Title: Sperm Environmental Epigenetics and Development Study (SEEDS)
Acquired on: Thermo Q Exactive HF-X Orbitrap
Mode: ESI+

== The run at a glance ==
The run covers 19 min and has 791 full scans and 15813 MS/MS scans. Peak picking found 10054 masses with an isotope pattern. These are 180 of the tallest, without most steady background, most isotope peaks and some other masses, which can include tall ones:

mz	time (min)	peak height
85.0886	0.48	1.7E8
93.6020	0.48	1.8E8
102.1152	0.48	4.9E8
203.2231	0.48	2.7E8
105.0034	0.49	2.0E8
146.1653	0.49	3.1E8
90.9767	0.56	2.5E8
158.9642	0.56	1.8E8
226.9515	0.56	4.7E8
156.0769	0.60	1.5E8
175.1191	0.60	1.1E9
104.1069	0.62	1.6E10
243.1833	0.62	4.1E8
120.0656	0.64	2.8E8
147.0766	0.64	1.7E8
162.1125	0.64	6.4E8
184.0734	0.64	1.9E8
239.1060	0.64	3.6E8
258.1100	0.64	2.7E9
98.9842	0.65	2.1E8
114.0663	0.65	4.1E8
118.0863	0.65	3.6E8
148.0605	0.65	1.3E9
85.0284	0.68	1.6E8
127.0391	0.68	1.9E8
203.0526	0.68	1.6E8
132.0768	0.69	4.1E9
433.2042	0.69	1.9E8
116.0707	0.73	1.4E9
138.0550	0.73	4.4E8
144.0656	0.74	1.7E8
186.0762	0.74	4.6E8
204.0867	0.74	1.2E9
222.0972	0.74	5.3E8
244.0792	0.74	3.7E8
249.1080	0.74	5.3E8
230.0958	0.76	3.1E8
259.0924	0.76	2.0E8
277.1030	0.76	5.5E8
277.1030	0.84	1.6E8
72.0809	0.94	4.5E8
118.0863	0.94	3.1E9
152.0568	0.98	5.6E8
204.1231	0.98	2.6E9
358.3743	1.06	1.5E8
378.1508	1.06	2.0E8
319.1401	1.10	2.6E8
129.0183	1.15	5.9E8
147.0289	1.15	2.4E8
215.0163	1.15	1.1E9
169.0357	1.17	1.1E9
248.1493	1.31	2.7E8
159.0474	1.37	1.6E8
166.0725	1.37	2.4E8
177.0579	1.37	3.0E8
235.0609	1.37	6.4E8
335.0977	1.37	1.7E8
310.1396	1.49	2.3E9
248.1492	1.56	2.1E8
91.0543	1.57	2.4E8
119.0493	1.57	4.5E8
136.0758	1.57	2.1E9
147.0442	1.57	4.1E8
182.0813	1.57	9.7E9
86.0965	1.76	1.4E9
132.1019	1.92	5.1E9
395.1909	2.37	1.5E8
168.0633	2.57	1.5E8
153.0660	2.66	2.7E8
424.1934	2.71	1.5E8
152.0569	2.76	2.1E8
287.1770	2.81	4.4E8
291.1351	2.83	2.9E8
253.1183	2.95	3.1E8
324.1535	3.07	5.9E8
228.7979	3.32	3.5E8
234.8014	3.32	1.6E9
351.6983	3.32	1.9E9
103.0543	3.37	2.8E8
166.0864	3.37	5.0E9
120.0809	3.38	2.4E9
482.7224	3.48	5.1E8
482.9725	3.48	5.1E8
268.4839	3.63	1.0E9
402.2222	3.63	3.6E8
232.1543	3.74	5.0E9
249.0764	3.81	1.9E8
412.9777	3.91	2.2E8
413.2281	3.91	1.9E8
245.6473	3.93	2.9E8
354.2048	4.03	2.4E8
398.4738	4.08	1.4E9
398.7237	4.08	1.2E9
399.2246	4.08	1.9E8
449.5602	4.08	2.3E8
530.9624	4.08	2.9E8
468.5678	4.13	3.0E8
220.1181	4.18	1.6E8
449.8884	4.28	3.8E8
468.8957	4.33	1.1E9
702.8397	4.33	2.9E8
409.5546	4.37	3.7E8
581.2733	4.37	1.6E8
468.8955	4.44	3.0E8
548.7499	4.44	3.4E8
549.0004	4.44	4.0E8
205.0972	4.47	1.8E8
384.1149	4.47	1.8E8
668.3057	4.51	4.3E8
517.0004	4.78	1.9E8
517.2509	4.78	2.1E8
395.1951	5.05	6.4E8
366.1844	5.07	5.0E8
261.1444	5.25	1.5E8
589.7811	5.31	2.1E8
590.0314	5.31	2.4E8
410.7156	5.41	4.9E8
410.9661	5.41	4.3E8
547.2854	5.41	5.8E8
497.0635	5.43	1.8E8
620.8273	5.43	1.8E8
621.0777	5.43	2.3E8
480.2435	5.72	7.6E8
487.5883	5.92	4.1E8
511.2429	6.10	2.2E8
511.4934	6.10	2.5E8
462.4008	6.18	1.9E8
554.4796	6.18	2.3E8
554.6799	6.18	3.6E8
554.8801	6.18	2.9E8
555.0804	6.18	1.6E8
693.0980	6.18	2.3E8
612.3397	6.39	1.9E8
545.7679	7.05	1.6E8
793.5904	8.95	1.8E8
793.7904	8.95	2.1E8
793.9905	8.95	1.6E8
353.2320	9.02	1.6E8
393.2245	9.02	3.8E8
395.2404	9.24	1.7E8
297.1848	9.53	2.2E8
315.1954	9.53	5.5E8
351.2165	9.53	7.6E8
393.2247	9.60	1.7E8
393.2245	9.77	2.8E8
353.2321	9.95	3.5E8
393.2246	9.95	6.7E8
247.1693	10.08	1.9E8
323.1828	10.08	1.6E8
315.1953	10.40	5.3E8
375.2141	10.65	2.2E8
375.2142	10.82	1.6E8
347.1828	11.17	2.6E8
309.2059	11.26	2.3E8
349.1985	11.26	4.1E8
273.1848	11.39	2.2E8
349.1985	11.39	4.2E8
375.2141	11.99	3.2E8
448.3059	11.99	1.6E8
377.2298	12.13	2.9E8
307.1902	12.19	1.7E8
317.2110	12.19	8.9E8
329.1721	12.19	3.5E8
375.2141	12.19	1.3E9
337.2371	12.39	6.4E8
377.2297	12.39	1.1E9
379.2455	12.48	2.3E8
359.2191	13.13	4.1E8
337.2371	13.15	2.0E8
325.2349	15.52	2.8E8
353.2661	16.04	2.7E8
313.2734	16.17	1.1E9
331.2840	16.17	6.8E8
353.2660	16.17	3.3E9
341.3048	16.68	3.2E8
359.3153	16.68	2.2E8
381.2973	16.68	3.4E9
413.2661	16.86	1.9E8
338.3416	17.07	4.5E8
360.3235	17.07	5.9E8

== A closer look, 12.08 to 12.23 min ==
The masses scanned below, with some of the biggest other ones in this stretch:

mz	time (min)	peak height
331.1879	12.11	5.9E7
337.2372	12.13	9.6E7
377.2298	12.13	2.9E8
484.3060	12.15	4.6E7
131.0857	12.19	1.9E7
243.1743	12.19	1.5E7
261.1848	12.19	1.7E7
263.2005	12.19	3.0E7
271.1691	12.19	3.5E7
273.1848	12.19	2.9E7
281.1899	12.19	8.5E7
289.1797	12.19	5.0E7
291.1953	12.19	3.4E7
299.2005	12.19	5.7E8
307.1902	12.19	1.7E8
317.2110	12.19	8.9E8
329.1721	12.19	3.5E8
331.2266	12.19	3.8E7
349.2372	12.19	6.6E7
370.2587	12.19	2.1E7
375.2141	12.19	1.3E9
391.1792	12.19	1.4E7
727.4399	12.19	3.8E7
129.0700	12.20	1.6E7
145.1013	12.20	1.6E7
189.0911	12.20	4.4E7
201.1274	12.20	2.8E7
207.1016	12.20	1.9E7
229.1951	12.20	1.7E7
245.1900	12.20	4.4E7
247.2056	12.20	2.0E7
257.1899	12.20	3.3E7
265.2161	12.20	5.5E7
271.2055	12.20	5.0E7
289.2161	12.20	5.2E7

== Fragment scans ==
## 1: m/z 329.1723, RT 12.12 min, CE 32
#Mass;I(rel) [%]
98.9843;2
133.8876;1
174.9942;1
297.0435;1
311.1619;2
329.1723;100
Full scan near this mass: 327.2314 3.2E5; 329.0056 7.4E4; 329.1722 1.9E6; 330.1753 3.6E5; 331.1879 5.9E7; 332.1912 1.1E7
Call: Ion formula C18H26NaO4+; adduct and structure open. This ion alone may not settle the call.
Peak formulas, by exact mass: 311.1619 C18H24NaO3+; 329.1723 precursor

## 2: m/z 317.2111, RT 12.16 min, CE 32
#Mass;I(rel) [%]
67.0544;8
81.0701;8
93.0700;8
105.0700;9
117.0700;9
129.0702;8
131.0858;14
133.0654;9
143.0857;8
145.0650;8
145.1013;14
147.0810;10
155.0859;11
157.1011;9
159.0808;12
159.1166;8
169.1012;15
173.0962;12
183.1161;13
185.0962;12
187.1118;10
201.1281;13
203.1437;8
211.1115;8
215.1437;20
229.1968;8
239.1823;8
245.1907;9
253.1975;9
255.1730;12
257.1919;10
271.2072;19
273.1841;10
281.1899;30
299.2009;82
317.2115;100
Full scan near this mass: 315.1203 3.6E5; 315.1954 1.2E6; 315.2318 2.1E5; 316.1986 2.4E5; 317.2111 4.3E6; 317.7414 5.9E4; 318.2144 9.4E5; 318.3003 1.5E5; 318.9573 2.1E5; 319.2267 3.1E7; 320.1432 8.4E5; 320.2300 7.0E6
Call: Ion formula C20H29O3+; adduct and structure open. May be an in-source fragment.
Peak formulas, by exact mass: 67.0544 C5H7+; 81.0701 C6H9+; 93.0700 C7H9+; 105.0700 C8H9+; 117.0700 C9H9+; 129.0702 C10H9+; 131.0858 C10H11+; 133.0654 C9H9O+; 143.0857 C11H11+; 145.0650 C10H9O+; 145.1013 C11H13+; 147.0810 C10H11O+; 155.0859 C12H11+; 157.1011 C12H13+; 159.0808 C11H11O+; 159.1166 C12H15+; 169.1012 C13H13+; 173.0962 C12H13O+; 183.1161 C14H15+; 185.0962 C13H13O+; 187.1118 C13H15O+; 201.1281 C14H17O+; 203.1437 C14H19O+; 215.1437 C15H19O+; 245.1907 C17H25O+; 281.1899 C20H25O+; 299.2009 C20H27O2+; 317.2115 precursor

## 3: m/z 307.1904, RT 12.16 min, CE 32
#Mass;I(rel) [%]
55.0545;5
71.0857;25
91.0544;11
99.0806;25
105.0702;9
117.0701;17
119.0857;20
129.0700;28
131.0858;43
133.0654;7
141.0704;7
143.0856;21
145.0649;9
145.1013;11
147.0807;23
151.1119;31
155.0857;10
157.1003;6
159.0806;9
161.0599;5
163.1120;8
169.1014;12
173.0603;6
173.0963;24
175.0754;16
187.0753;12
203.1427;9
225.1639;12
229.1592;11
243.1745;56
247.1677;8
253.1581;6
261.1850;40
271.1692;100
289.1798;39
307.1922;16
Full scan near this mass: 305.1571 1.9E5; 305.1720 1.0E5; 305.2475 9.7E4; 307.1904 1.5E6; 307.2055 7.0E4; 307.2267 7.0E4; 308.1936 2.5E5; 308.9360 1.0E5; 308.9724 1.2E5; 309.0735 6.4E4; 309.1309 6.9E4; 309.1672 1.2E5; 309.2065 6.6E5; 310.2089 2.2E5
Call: Ion formula C18H27O4+; adduct and structure open.
Peak formulas, by exact mass: 55.0545 C4H7+; 71.0857 C5H11+; 91.0544 C7H7+; 99.0806 C6H11O+; 105.0702 C8H9+; 117.0701 C9H9+; 119.0857 C9H11+; 129.0700 C10H9+; 131.0858 C10H11+; 133.0654 C9H9O+; 141.0704 C11H9+; 143.0856 C11H11+; 145.0649 C10H9O+; 145.1013 C11H13+; 147.0807 C10H11O+; 151.1119 C10H15O+; 155.0857 C12H11+; 159.0806 C11H11O+; 161.0599 C10H9O2+; 163.1120 C11H15O+; 173.0963 C12H13O+; 175.0754 C11H11O2+; 203.1427 C14H19O+; 225.1639 C17H21+; 229.1592 C16H21O+; 243.1745 C17H23O+; 253.1581 C18H21O+; 261.1850 C17H25O2+; 271.1692 C18H23O2+; 289.1798 C18H25O3+; 307.1922 precursor

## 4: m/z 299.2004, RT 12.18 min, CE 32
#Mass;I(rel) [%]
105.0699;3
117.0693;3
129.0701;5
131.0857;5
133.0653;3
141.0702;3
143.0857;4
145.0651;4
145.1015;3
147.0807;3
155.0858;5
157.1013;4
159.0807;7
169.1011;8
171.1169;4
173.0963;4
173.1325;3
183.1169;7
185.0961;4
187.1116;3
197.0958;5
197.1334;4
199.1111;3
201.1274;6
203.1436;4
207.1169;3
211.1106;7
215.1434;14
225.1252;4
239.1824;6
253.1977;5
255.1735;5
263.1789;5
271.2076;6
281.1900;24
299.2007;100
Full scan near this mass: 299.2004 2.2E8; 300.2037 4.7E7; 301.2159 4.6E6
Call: Elutes with scan 2, and the two masses fit one molecule, C20H28O3, as [M+H]+ there and [M+H-H2O]+ here. The ion is then C20H27O2+.
Peak formulas, by exact mass: 105.0699 C8H9+; 117.0693 C9H9+; 129.0701 C10H9+; 131.0857 C10H11+; 133.0653 C9H9O+; 141.0702 C11H9+; 143.0857 C11H11+; 145.0651 C10H9O+; 145.1015 C11H13+; 147.0807 C10H11O+; 155.0858 C12H11+; 157.1013 C12H13+; 159.0807 C11H11O+; 169.1011 C13H13+; 171.1169 C13H15+; 173.0963 C12H13O+; 173.1325 C13H17+; 183.1169 C14H15+; 185.0961 C13H13O+; 187.1116 C13H15O+; 197.0958 C14H13O+; 197.1334 C15H17+; 199.1111 C14H15O+; 201.1274 C14H17O+; 203.1436 C14H19O+; 215.1434 C15H19O+; 263.1789 C20H23+; 281.1900 C20H25O+; 299.2007 precursor

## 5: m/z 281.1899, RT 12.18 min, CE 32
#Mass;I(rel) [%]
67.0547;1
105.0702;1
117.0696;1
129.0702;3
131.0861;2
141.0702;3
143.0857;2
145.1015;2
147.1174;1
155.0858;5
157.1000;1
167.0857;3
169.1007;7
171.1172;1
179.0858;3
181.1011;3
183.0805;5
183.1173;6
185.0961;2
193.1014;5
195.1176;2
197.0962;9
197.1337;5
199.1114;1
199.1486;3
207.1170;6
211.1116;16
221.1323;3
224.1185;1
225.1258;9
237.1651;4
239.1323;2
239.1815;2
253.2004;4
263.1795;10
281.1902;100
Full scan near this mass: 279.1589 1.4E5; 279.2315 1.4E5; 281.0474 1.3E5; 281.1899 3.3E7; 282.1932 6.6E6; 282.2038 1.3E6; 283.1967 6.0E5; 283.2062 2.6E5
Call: Appears at about the same time as scan 2, and together they fit one molecule, C20H28O3, as [M+H]+ there and [M+H-2H2O]+ here. Tentatively 15-deoxy-PGJ2, CCCCCC=CC=C1C(=O)C=CC1CC=CCCCC(=O)O or a related isomer (C20H28O3, [M+H-2H2O]+).
Peak formulas, by exact mass: 67.0547 C5H7+; 105.0702 C8H9+; 117.0696 C9H9+; 129.0702 C10H9+; 131.0861 C10H11+; 141.0702 C11H9+; 143.0857 C11H11+; 145.1015 C11H13+; 147.1174 C11H15+; 155.0858 C12H11+; 167.0857 C13H11+; 169.1007 C13H13+; 171.1172 C13H15+; 179.0858 C14H11+; 181.1011 C14H13+; 183.0805 C13H11O+; 183.1173 C14H15+; 185.0961 C13H13O+; 193.1014 C15H13+; 195.1176 C15H15+; 197.0962 C14H13O+; 199.1114 C14H15O+; 199.1486 C15H19+; 207.1170 C16H15+; 211.1116 C15H15O+; 221.1323 C17H17+; 263.1795 C20H23+; 281.1902 precursor
Candidates for C20H28O3 [M+H-2H2O]+, with the chance of each: 15-deoxy-PGJ2, CCCCCC=CC=C1C(=O)C=CC1CC=CCCCC(=O)O (0.21); other (0.79)

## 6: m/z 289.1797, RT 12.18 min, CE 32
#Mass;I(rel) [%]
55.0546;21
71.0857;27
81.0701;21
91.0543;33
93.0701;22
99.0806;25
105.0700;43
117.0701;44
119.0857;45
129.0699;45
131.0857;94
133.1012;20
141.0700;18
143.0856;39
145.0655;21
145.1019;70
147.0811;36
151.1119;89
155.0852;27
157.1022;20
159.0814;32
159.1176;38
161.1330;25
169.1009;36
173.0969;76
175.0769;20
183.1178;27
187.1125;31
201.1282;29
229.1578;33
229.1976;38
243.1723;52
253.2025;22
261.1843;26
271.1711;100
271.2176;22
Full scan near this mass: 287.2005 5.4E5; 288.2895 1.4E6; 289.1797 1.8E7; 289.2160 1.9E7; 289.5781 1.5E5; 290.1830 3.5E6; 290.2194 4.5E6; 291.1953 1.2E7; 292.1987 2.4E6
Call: Appears at about the same time as scan 3, and the two masses fit one molecule, C18H26O4, as [M+H]+ there and [M+H-H2O]+ here. The ion is then C18H25O3+.
Peak formulas, by exact mass: 55.0546 C4H7+; 71.0857 C5H11+; 81.0701 C6H9+; 91.0543 C7H7+; 93.0701 C7H9+; 99.0806 C6H11O+; 105.0700 C8H9+; 117.0701 C9H9+; 119.0857 C9H11+; 129.0699 C10H9+; 131.0857 C10H11+; 133.1012 C10H13+; 141.0700 C11H9+; 143.0856 C11H11+; 145.0655 C10H9O+; 145.1019 C11H13+; 147.0811 C10H11O+; 151.1119 C10H15O+; 155.0852 C12H11+; 157.1022 C12H13+; 159.0814 C11H11O+; 159.1176 C12H15+; 161.1330 C12H17+; 169.1009 C13H13+; 173.0969 C12H13O+; 183.1178 C14H15+; 187.1125 C13H15O+; 201.1282 C14H17O+; 261.1843 C17H25O2+
Candidates for C18H26O4 [M+H-H2O]+, with the chance of each: CCC=CCC1=C(C=CC(O)CCCCC(=O)O)CCC1=O (0.06); CCC=CCC1=C(C=CC(O)CCCCC(=O)O)C(=O)CC1 (0.04); other (0.90)

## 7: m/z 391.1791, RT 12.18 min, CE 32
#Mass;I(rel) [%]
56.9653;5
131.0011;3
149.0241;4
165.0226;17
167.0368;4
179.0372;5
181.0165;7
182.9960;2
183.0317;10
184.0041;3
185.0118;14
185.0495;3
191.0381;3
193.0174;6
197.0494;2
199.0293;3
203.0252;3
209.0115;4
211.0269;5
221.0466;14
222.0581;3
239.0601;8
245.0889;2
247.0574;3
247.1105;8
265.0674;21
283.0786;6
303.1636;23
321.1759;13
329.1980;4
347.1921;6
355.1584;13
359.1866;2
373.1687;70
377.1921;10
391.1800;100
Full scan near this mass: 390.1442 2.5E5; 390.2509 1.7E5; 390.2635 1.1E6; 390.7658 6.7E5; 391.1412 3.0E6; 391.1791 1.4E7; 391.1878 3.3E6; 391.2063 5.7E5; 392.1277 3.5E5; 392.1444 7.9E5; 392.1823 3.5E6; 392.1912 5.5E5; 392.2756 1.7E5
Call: Likely metal adduct ion.

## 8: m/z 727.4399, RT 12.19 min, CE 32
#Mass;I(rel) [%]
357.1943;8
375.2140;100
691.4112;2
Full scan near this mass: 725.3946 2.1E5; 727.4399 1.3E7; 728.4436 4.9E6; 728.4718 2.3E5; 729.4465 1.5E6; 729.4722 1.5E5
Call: Ion formula probably C40H64NaO10+. A better scan would help confirm this.
Peak formulas, by exact mass: 375.2140 C20H32NaO5+

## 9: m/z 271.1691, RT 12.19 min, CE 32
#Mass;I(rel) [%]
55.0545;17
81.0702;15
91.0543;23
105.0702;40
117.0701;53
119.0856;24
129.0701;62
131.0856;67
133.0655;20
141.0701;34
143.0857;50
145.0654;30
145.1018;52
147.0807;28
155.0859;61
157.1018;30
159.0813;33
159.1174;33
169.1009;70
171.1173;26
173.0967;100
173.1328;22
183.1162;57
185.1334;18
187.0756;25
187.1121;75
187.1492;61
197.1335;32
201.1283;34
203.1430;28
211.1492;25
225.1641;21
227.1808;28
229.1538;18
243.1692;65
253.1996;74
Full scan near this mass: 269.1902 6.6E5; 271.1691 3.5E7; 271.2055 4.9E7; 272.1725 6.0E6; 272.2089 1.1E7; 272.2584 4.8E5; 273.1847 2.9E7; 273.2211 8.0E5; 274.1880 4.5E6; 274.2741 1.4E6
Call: Comes out with scan 3, and the two masses fit one molecule, C18H26O4, as [M+H]+ there and [M+H-2H2O]+ here. The ion is then C18H23O2+.
Peak formulas, by exact mass: 55.0545 C4H7+; 81.0702 C6H9+; 91.0543 C7H7+; 105.0702 C8H9+; 117.0701 C9H9+; 119.0856 C9H11+; 129.0701 C10H9+; 131.0856 C10H11+; 133.0655 C9H9O+; 141.0701 C11H9+; 143.0857 C11H11+; 145.0654 C10H9O+; 145.1018 C11H13+; 147.0807 C10H11O+; 155.0859 C12H11+; 157.1018 C12H13+; 159.0813 C11H11O+; 159.1174 C12H15+; 169.1009 C13H13+; 171.1173 C13H15+; 173.0967 C12H13O+; 173.1328 C13H17+; 183.1162 C14H15+; 185.1334 C14H17+; 187.0756 C12H11O2+; 187.1121 C13H15O+; 187.1492 C14H19+; 197.1335 C15H17+; 201.1283 C14H17O+; 203.1430 C14H19O+; 211.1492 C16H19+; 225.1641 C17H21+

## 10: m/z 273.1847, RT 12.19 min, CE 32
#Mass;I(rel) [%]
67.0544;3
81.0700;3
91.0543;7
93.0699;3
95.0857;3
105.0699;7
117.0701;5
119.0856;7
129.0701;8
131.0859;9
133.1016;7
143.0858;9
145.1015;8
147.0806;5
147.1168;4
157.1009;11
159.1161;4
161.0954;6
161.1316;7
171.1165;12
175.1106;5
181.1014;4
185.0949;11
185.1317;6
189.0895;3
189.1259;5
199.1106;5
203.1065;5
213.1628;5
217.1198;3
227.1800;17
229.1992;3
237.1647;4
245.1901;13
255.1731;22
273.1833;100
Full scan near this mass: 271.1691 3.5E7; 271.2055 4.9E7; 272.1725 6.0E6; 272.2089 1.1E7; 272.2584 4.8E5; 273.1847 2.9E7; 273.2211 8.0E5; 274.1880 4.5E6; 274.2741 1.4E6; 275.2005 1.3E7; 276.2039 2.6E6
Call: Neutral losses: CO to 245.1901, 2 H2O to 237.1647, CH2O2 to 227.1800, C2H4O2 to 213.1628. By mass alone: 171.1165 C13H15+, 157.1009 C12H13+, 147.1168 C11H15+, 145.1015 C11H13+, 143.0858 C11H11+, 133.1016 C10H13+, 131.0859 C10H11+, 129.0701 C10H9+, 119.0856 C9H11+, 117.0701 C9H9+, 105.0699 C8H9+, 95.0857 C7H11+, 93.0699 C7H9+, 91.0543 C7H7+, 81.0700 C6H9+, 67.0544 C5H7+. Commonly read as 91.0543 (benzyl or tropylium), though other structures fit.

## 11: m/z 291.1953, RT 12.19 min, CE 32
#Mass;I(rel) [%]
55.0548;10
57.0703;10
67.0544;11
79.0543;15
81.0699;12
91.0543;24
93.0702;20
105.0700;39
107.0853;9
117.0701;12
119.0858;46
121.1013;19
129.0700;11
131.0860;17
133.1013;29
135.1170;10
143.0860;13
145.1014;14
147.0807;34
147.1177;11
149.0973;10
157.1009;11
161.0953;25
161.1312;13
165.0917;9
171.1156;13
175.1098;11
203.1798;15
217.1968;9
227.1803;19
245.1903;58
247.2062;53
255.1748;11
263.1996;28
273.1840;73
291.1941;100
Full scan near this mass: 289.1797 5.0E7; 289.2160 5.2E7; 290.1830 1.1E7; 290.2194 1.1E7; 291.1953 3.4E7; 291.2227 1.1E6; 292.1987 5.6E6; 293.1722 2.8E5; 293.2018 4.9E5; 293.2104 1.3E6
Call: Ion formula C18H27O3+; adduct and structure open.
Peak formulas, by exact mass: 55.0548 C4H7+; 57.0703 C4H9+; 67.0544 C5H7+; 79.0543 C6H7+; 81.0699 C6H9+; 91.0543 C7H7+; 93.0702 C7H9+; 105.0700 C8H9+; 107.0853 C8H11+; 117.0701 C9H9+; 119.0858 C9H11+; 121.1013 C9H13+; 129.0700 C10H9+; 131.0860 C10H11+; 133.1013 C10H13+; 135.1170 C10H15+; 143.0860 C11H11+; 145.1014 C11H13+; 147.0807 C10H11O+; 147.1177 C11H15+; 157.1009 C12H13+; 161.0953 C11H13O+; 165.0917 C10H13O2+; 203.1798 C15H23+; 227.1803 C17H23+; 245.1903 C17H25O+; 247.2062 C17H27O+; 255.1748 C18H23O+; 291.1941 precursor

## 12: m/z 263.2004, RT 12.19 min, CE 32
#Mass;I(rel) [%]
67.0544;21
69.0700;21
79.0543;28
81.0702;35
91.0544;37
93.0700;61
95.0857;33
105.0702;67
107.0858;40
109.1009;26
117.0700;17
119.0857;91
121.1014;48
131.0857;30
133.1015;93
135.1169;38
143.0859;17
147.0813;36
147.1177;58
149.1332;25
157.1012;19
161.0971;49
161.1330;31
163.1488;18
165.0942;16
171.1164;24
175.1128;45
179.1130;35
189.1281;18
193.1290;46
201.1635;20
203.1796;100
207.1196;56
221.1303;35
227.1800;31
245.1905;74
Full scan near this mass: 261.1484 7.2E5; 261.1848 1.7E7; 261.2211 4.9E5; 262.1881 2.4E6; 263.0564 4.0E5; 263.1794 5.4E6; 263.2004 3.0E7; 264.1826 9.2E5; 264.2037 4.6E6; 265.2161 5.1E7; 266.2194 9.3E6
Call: Neutral losses: H2O to 245.1905, 2 H2O to 227.1800, C2H4O2 to 203.1796. Tentative formulas, best first: C17H27O2+ 0.89. If C17H27O2+: peaks explained: 245.1905 C17H25O+, 227.1800 C17H23+, 203.1796 C15H23+, 201.1635 C15H21+, 189.1281 C13H17O+, 175.1128 C12H15O+, 163.1488 C12H19+, 161.1330 C12H17+, 161.0971 C11H13O+, 149.1332 C11H17+, 147.1177 C11H15+, 147.0813 C10H11O+, 143.0859 C11H11+, 135.1169 C10H15+, 133.1015 C10H13+, 131.0857 C10H11+, 121.1014 C9H13+, 119.0857 C9H11+, 117.0700 C9H9+, 109.1009 C8H13+, 107.0858 C8H11+, 105.0702 C8H9+, 95.0857 C7H11+, 93.0700 C7H9+, 91.0544 C7H7+, 81.0702 C6H9+, 79.0543 C6H7+, 69.0700 C5H9+, 67.0544 C5H7+.

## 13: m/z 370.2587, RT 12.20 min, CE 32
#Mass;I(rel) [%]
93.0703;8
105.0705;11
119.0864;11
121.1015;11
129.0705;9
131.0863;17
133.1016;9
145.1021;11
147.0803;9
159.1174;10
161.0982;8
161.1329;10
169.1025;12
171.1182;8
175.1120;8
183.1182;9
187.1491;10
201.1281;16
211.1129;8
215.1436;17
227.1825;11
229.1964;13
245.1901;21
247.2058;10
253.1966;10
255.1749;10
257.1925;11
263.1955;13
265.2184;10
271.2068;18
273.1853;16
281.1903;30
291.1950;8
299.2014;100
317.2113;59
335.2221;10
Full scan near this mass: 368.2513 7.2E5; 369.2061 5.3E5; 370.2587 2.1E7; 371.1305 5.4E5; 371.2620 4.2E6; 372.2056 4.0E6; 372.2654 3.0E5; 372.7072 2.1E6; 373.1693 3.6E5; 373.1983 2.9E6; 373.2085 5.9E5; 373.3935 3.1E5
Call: [M+NH4]+ of C20H32O5; probably Prostaglandin E2, CCCCCC(O)C=CC1C(O)CC(=O)C1CC=CCCCC(=O)O or a near isomer.
Peak formulas, by exact mass: 93.0703 C7H9+; 105.0705 C8H9+; 119.0864 C9H11+; 121.1015 C9H13+; 129.0705 C10H9+; 131.0863 C10H11+; 133.1016 C10H13+; 145.1021 C11H13+; 147.0803 C10H11O+; 159.1174 C12H15+; 161.1329 C12H17+; 175.1120 C12H15O+; 187.1491 C14H19+; 201.1281 C14H17O+; 245.1901 C17H25O+; 247.2058 C17H27O+; 255.1749 C18H23O+; 271.2068 C19H27O+; 273.1853 C18H25O2+; 281.1903 C20H25O+; 291.1950 C18H27O3+; 299.2014 C20H27O2+; 317.2113 C20H29O3+; 335.2221 C20H31O4+
Candidates for C20H32O5 [M+NH4]+, with the chance of each: Prostaglandin E2, CCCCCC(O)C=CC1C(O)CC(=O)C1CC=CCCCC(=O)O (0.49); CCCCCC=CCC1C(=O)CC(O)C1C=CC(O)CCCC(=O)O (0.09); other (0.42)

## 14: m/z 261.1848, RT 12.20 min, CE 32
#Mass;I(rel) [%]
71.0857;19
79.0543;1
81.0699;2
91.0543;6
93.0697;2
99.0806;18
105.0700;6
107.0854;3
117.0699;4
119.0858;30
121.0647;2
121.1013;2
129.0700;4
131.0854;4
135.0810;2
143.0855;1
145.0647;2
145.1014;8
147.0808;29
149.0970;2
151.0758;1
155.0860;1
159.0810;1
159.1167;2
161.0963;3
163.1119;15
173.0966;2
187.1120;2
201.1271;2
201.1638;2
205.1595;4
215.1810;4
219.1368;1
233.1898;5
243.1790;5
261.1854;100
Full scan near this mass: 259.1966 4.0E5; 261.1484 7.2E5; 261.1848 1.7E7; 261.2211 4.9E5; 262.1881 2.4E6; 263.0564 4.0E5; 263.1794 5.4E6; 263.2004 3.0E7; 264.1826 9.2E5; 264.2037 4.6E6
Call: Comes out with scan 3, which has this ion among its fragments, so it may be a piece broken off in the ion source. Going by this scan only: Ion formula C17H25O2+; adduct and structure open.
Peak formulas, by exact mass: 71.0857 C5H11+; 79.0543 C6H7+; 81.0699 C6H9+; 91.0543 C7H7+; 93.0697 C7H9+; 99.0806 C6H11O+; 105.0700 C8H9+; 107.0854 C8H11+; 117.0699 C9H9+; 119.0858 C9H11+; 121.0647 C8H9O+; 121.1013 C9H13+; 129.0700 C10H9+; 131.0854 C10H11+; 135.0810 C9H11O+; 143.0855 C11H11+; 145.0647 C10H9O+; 145.1014 C11H13+; 147.0808 C10H11O+; 149.0970 C10H13O+; 151.0758 C9H11O2+; 159.0810 C11H11O+; 159.1167 C12H15+; 161.0963 C11H13O+; 163.1119 C11H15O+; 173.0966 C12H13O+; 187.1120 C13H15O+; 201.1271 C14H17O+; 201.1638 C15H21+; 205.1595 C14H21O+; 233.1898 C16H25O+; 261.1854 precursor

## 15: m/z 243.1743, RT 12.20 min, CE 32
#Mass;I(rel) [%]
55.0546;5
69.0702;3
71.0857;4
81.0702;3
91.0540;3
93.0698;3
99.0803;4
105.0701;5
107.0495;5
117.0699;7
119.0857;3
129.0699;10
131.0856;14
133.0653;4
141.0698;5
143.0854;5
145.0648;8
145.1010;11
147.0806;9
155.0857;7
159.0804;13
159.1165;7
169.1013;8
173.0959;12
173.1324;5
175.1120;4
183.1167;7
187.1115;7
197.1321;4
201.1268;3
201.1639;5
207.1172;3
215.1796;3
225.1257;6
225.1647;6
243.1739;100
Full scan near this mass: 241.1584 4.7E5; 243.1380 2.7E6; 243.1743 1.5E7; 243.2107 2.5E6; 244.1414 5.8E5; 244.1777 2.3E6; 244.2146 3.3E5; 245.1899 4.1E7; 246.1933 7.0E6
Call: Elutes with scan 3, whose fragments include this mass, so it may be a piece formed before the scan. From this scan alone: Ion formula C17H23O+; adduct and structure open.
Peak formulas, by exact mass: 55.0546 C4H7+; 69.0702 C5H9+; 71.0857 C5H11+; 81.0702 C6H9+; 91.0540 C7H7+; 93.0698 C7H9+; 99.0803 C6H11O+; 105.0701 C8H9+; 107.0495 C7H7O+; 117.0699 C9H9+; 119.0857 C9H11+; 129.0699 C10H9+; 131.0856 C10H11+; 133.0653 C9H9O+; 141.0698 C11H9+; 143.0854 C11H11+; 145.0648 C10H9O+; 145.1010 C11H13+; 147.0806 C10H11O+; 155.0857 C12H11+; 159.0804 C11H11O+; 159.1165 C12H15+; 169.1013 C13H13+; 173.0959 C12H13O+; 173.1324 C13H17+; 175.1120 C12H15O+; 183.1167 C14H15+; 187.1115 C13H15O+; 197.1321 C15H17+; 201.1268 C14H17O+; 201.1639 C15H21+; 215.1796 C16H23+; 225.1647 C17H21+; 243.1739 precursor

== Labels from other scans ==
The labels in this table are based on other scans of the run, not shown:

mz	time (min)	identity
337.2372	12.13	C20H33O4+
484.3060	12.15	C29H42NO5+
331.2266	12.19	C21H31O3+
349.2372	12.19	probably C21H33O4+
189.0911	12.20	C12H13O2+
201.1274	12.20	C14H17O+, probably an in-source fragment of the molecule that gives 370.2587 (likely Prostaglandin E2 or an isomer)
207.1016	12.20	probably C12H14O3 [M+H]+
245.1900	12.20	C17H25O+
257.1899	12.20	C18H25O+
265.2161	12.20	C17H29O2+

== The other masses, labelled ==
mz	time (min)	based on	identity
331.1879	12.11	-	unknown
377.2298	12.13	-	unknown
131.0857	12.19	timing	probably an in-source fragment of the molecule that gives 370.2587 (likely Prostaglandin E2 or an isomer)
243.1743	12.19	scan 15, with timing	C17H23O+, probably an in-source fragment of the molecule that gives 307.1902 (C18H26O4)
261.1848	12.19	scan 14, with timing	C17H25O2+, probably an in-source fragment of the molecule that gives 307.1902 (C18H26O4)
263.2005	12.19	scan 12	unknown
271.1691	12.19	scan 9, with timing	probably [M+H-2H2O]+ of the molecule that gives 307.1902 (C18H26O4)
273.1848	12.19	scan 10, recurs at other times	unknown (perhaps background, or a peak's tail)
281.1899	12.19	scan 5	tentatively 15-deoxy-PGJ2 or an isomer, C20H28O3 [M+H-2H2O]+
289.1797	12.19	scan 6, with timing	probably [M+H-H2O]+ of the molecule that gives 307.1902 (C18H26O4)
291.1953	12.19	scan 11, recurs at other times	C18H27O3+ (perhaps background, or a peak's tail)
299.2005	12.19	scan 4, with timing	probably [M+H-H2O]+ of the molecule that gives 281.1899 (tentatively 15-deoxy-PGJ2 or an isomer)
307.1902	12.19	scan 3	C18H27O4+, which with 329.1721, 289.1797, 271.1691, 243.1743 and 261.1848 fits [M+H]+ of C18H26O4
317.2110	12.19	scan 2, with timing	probably [M+H-2H2O]+ of the molecule that gives 370.2587 (likely Prostaglandin E2 or an isomer)
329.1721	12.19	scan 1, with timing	probably [M+Na]+ of the molecule that gives 307.1902 (C18H26O4)
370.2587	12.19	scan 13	likely Prostaglandin E2 or an isomer, C20H32O5 [M+NH4]+
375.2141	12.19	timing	probably [M+Na]+ of the molecule that gives 370.2587 (likely Prostaglandin E2 or an isomer)
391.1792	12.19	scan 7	probably a metal adduct ion
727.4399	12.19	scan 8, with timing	probably [2M+Na]+ of the molecule that gives 370.2587 (likely Prostaglandin E2 or an isomer)
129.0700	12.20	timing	probably an in-source fragment of the molecule that gives 281.1899 (tentatively 15-deoxy-PGJ2 or an isomer)
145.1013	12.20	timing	probably an in-source fragment of the molecule that gives 281.1899 (tentatively 15-deoxy-PGJ2 or an isomer)
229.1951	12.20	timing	probably [M+H-2H2O]+ of the molecule that gives 265.2161 (C17H28O2)
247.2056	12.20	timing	probably [M+H-H2O]+ of the molecule that gives 265.2161 (C17H28O2)
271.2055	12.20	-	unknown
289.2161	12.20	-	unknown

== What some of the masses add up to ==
- At 12.19 min, 6 masses probably come from one molecule, likely Prostaglandin E2 or an isomer (C20H32O5): 370.2587 [M+NH4]+, 375.2141 [M+Na]+, 317.2110 [M+H-2H2O]+, 727.4399 [2M+Na]+, 131.0857 fragment and 201.1274 fragment.
- At 12.19 min, 4 masses probably come from one molecule, tentatively 15-deoxy-PGJ2 or an isomer (C20H28O3): 281.1899 [M+H-2H2O]+, 299.2005 [M+H-H2O]+, 129.0700 fragment and 145.1013 fragment.
- At 12.19 min, 6 masses probably come from one molecule, C18H26O4: 307.1902 [M+H]+, 329.1721 [M+Na]+, 289.1797 [M+H-H2O]+, 271.1691 [M+H-2H2O]+, 243.1743 fragment and 261.1848 fragment.
- At 12.20 min, 3 masses probably come from one molecule, C17H28O2: 265.2161 [M+H]+, 247.2056 [M+H-H2O]+ and 229.1951 [M+H-2H2O]+.